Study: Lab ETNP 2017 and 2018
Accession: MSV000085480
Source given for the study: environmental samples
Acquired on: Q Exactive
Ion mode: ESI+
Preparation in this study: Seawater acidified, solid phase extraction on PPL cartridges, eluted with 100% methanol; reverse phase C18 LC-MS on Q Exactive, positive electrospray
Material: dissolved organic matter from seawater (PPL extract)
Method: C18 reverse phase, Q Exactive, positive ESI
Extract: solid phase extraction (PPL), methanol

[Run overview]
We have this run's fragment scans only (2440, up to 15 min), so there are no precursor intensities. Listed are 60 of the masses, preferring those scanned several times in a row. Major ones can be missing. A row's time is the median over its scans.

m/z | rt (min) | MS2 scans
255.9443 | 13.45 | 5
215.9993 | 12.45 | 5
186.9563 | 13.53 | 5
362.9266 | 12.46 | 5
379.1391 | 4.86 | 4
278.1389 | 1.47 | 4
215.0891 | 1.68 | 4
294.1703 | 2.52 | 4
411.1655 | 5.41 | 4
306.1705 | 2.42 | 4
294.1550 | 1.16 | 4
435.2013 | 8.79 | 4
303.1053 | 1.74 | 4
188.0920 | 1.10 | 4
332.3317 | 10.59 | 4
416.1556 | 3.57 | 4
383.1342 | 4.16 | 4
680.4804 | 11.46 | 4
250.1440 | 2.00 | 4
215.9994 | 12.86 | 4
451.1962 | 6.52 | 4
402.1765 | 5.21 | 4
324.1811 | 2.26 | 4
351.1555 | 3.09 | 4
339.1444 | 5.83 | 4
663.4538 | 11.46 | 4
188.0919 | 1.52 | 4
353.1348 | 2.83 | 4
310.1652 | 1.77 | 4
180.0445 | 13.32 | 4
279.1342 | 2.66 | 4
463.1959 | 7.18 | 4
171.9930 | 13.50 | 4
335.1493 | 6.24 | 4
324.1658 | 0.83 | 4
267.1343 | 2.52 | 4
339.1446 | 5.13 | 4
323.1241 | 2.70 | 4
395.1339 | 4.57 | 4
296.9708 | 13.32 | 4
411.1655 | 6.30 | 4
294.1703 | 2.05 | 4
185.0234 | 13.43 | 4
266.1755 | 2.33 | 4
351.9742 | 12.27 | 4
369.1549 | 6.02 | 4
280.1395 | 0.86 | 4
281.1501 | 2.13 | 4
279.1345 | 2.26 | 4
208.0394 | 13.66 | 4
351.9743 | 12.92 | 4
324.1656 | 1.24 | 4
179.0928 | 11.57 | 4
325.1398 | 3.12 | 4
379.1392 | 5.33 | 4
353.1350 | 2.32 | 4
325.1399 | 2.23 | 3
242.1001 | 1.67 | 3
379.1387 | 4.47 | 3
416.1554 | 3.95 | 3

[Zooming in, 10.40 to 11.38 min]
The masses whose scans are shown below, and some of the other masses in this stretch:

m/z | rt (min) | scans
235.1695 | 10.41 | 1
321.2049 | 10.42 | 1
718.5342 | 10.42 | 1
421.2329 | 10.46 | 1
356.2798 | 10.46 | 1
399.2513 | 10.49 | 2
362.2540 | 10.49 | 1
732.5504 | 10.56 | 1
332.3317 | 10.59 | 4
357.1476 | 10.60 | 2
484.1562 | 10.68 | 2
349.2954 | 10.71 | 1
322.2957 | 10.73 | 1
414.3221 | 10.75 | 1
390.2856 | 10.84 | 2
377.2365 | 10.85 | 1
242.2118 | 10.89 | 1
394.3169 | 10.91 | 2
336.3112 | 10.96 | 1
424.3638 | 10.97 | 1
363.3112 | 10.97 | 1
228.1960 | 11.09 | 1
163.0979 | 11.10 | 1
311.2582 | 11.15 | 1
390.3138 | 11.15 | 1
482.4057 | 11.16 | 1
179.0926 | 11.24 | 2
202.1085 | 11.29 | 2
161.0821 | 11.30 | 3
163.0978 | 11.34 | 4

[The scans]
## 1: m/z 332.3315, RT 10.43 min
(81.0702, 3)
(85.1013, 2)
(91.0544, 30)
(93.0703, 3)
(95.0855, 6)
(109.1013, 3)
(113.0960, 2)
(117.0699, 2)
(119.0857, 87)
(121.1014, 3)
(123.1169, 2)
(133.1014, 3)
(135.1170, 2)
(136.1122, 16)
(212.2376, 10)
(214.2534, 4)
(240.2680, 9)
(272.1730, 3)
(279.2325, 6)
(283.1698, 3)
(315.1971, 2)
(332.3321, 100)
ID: Ion formula probably C23H42N+. A better scan would help confirm this. Confidence 0.82.
Fragment ions:
- 91.0544 C7H7+
- 95.0855 C7H11+
- 119.0857 C9H11+
- 136.1122 C9H14N+ (C14H28 lost)
- 212.2376 C14H30N+ (C9H12 lost)
- 214.2534 C14H32N+ (C9H10 lost)
- 240.2680 C16H34N+ (C7H8 lost)
- 332.3321 C23H42N+ (precursor)

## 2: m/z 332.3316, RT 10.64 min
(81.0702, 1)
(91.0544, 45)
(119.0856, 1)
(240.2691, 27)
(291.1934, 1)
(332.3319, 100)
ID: The ion is C23H42N+. Confidence 1.00.
Fragment ions:
- 91.0544 C7H7+
- 240.2691 C16H34N+ (C7H8 lost)
- 332.3319 C23H42N+ (precursor)

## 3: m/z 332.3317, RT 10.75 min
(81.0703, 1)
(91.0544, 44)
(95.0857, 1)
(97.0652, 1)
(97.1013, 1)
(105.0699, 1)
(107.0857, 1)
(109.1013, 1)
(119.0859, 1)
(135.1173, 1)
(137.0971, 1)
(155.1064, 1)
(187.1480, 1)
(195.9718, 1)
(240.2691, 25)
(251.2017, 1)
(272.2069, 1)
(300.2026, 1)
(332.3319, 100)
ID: The ion is C23H42N+. Confidence 1.00.
Fragment ions:
- 91.0544 C7H7+
- 240.2691 C16H34N+ (C7H8 lost)
- 332.3319 C23H42N+ (precursor)

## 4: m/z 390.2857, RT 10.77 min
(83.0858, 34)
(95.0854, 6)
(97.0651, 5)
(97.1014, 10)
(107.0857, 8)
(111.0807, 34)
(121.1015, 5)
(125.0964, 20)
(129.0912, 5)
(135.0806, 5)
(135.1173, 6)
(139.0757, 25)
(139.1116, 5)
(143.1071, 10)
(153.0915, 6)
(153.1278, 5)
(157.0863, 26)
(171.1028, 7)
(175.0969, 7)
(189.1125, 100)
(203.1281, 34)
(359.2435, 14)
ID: The ion is C20H40NO6+. Confidence 0.99.
Fragment ions:
- 83.0858 C6H11+
- 95.0854 C7H11+
- 97.0651 C6H9O+
- 97.1014 C7H13+
- 107.0857 C8H11+
- 111.0807 C7H11O+
- 121.1015 C9H13+
- 125.0964 C8H13O+
- 129.0912 C7H13O2+
- 135.0806 C9H11O+
- 135.1173 C10H15+
- 139.0757 C8H11O2+
- 139.1116 C9H15O+
- 143.1071 C8H15O2+
- 153.0915 C9H13O2+
- 153.1278 C10H17O+
- 157.0863 C8H13O3+
- 171.1028 C9H15O3+
- 175.0969 C8H15O4+
- 189.1125 C9H17O4+
- 203.1281 C10H19O4+ (C10H21NO2 lost)
- 359.2435 C19H35O6+ (CH5N lost)

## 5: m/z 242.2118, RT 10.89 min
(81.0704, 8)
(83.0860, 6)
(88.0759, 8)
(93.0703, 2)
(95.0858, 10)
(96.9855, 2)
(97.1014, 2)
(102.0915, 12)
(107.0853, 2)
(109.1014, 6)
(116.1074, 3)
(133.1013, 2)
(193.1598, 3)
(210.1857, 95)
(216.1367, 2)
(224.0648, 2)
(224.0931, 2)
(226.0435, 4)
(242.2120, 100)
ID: The ion is C14H28NO2+. Confidence 0.94.
Fragment ions:
- 81.0704 C6H9+ (C8H19NO2 lost)
- 83.0860 C6H11+ (C8H17NO2 lost)
- 88.0759 C4H10NO+ (C10H18O lost)
- 95.0858 C7H11+ (C7H17NO2 lost)
- 102.0915 C5H12NO+ (C9H16O lost)
- 109.1014 C8H13+ (C6H15NO2 lost)
- 210.1857 C13H24NO+ (CH4O lost)
- 242.2120 C14H28NO2+ (precursor)

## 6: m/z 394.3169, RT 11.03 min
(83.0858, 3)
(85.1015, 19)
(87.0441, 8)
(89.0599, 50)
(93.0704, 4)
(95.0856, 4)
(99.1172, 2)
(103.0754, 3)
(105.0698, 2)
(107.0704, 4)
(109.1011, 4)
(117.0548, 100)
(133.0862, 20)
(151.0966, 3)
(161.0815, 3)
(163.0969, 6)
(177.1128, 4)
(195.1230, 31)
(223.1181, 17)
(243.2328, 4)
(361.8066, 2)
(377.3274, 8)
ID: Likely formula C20H40O6 ([M+NH4]+, ion C20H44NO6+). Confidence 0.99.
Fragment ions:
- 85.1015 C6H13+
- 87.0441 C4H7O2+
- 89.0599 C4H9O2+
- 93.0704 C7H9+
- 107.0704 C4H11O3+
- 109.1011 C8H13+
- 117.0548 C5H9O3+
- 133.0862 C6H13O3+
- 163.0969 C7H15O4+
- 177.1128 C8H17O4+
- 195.1230 C8H19O5+ (C12H25NO lost)
- 223.1181 C9H19O6+ (C11H25N lost)
Chance of each structure for C20H40O6 [M+NH4]+:
- CCCCCCCCCCCOCCOCCOCCOCC(=O)OC (in silico): 0.12
- none of these: 0.88

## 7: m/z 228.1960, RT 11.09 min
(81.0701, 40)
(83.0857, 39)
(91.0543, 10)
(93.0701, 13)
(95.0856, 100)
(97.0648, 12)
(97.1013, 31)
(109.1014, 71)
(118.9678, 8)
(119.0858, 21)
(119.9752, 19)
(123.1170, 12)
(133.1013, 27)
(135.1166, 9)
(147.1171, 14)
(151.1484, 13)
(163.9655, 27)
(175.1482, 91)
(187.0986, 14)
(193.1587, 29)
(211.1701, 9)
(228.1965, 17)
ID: The ion is C13H26NO2+. Confidence 1.00.
Fragment ions:
- 81.0701 C6H9+ (C7H17NO2 lost)
- 83.0857 C6H11+ (C7H15NO2 lost)
- 91.0543 C7H7+
- 93.0701 C7H9+
- 95.0856 C7H11+ (C6H15NO2 lost)
- 97.0648 C6H9O+ (C7H17NO lost)
- 97.1013 C7H13+ (C6H13NO2 lost)
- 109.1014 C8H13+ (C5H13NO2 lost)
- 119.0858 C9H11+
- 123.1170 C9H15+ (C4H11NO2 lost)
- 133.1013 C10H13+
- 135.1166 C10H15+
- 147.1171 C11H15+
- 151.1484 C11H19+ (C2H7NO2 lost)
- 175.1482 C13H19+ (2 H2O + NH3 lost)
- 193.1587 C13H21O+ (H2O + NH3 lost)
- 211.1701 C13H23O2+ (NH3 lost)
- 228.1965 C13H26NO2+ (precursor)

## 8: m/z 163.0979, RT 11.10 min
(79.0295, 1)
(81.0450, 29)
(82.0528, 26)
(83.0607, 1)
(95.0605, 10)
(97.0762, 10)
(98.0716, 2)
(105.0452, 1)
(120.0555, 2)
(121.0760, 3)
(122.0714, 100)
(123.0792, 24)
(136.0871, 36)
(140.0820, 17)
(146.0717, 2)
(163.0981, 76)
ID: The ion is C8H11N4+. Confidence 1.00.
Fragment ions:
- 81.0450 C4H5N2+ (C4H6N2 lost)
- 95.0605 C5H7N2+ (C3H4N2 lost)
- 97.0762 C5H9N2+ (C3H2N2 lost)
- 122.0714 C6H8N3+ (C2H3N lost)
- 123.0792 C6H9N3+•
- 136.0871 C7H10N3+ (HCN lost)
- 163.0981 C8H11N4+ (precursor)

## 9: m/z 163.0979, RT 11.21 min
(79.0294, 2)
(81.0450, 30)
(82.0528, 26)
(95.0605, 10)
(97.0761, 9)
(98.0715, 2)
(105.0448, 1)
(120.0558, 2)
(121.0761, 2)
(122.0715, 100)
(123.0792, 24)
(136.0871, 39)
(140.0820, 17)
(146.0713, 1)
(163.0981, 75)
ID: The ion is C8H11N4+. Confidence 1.00.
Fragment ions:
- 81.0450 C4H5N2+ (C4H6N2 lost)
- 95.0605 C5H7N2+ (C3H4N2 lost)
- 97.0761 C5H9N2+ (C3H2N2 lost)
- 122.0715 C6H8N3+ (C2H3N lost)
- 123.0792 C6H9N3+•
- 136.0871 C7H10N3+ (HCN lost)
- 163.0981 C8H11N4+ (precursor)

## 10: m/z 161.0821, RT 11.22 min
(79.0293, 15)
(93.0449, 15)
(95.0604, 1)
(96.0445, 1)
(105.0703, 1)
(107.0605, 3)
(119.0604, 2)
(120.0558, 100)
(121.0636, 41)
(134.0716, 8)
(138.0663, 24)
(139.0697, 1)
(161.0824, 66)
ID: The ion is C8H9N4+. Confidence 1.00.
Fragment ions:
- 79.0293 C4H3N2+ (C4H6N2 lost)
- 93.0449 C5H5N2+ (C3H4N2 lost)
- 120.0558 C6H6N3+ (C2H3N lost)
- 121.0636 C6H7N3+•
- 134.0716 C7H8N3+ (HCN lost)
- 161.0824 C8H9N4+ (precursor)

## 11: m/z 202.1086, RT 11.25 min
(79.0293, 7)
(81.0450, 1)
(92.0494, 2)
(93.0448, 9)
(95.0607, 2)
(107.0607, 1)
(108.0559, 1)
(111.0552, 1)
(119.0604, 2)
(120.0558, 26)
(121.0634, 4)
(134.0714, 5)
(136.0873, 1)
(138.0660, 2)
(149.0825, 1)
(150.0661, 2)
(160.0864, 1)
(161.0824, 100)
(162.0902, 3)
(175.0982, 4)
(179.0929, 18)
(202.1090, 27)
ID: The ion is C10H12N5+. Confidence 0.99.
Fragment ions:
- 79.0293 C4H3N2+ (C6H9N3 lost)
- 93.0448 C5H5N2+ (C5H7N3 lost)
- 120.0558 C6H6N3+ (C4H6N2 lost)
- 134.0714 C7H8N3+ (C3H4N2 lost)
- 161.0824 C8H9N4+ (C2H3N lost)
- 202.1090 C10H12N5+ (precursor)

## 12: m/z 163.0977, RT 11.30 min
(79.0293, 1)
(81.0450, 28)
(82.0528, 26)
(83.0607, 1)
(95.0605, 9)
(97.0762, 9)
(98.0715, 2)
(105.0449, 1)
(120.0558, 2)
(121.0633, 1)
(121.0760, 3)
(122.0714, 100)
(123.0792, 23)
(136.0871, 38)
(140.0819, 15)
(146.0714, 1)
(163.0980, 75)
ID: The ion is C8H11N4+. Confidence 1.00.
Fragment ions:
- 81.0450 C4H5N2+ (C4H6N2 lost)
- 95.0605 C5H7N2+ (C3H4N2 lost)
- 97.0762 C5H9N2+ (C3H2N2 lost)
- 122.0714 C6H8N3+ (C2H3N lost)
- 123.0792 C6H9N3+•
- 136.0871 C7H10N3+ (HCN lost)
- 163.0980 C8H11N4+ (precursor)

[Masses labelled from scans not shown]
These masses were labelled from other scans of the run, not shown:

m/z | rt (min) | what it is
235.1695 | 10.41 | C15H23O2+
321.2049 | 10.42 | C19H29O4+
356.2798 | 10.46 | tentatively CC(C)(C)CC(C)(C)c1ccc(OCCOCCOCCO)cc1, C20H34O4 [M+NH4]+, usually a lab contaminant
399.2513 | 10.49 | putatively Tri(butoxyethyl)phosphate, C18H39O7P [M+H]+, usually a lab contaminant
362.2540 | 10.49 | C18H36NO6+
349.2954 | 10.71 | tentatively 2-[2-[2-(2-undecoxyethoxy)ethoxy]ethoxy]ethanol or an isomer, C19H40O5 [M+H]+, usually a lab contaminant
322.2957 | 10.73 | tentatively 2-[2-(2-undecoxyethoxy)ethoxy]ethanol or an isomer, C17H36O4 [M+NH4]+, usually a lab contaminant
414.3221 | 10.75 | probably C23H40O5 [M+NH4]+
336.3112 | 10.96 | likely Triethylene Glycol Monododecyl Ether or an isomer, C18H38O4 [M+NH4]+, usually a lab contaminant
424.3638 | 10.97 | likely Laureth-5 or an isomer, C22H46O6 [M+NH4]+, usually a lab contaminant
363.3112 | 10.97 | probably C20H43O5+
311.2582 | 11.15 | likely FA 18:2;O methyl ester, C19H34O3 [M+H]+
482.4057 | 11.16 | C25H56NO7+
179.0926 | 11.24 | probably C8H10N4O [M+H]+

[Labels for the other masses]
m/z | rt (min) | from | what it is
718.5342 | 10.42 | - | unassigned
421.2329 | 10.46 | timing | probably [M+Na]+ of the molecule that gives 399.2513 (putatively Tri(butoxyethyl)phosphate), usually a lab contaminant
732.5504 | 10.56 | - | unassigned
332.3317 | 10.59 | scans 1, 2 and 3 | tentatively C23H42N+
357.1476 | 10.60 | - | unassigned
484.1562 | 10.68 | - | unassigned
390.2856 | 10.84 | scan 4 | C20H40NO6+
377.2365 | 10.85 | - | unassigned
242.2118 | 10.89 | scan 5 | C14H28NO2+
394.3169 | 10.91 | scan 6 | probably C20H40O6 [M+NH4]+
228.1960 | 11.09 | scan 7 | C13H26NO2+
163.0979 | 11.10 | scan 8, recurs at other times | C8H11N4+ (perhaps background, or a peak's tail)
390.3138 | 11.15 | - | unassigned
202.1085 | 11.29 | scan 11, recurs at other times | C10H12N5+ (perhaps background, or a peak's tail)
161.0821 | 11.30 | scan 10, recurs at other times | C8H9N4+ (perhaps background, or a peak's tail)
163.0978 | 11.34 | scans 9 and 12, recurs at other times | C8H11N4+ (perhaps background, or a peak's tail)

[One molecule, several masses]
- At 10.49 min, 2 masses probably come from one molecule, putatively Tri(butoxyethyl)phosphate (C18H39O7P), usually a lab contaminant: 399.2513 [M+H]+ and 421.2329 [M+Na]+.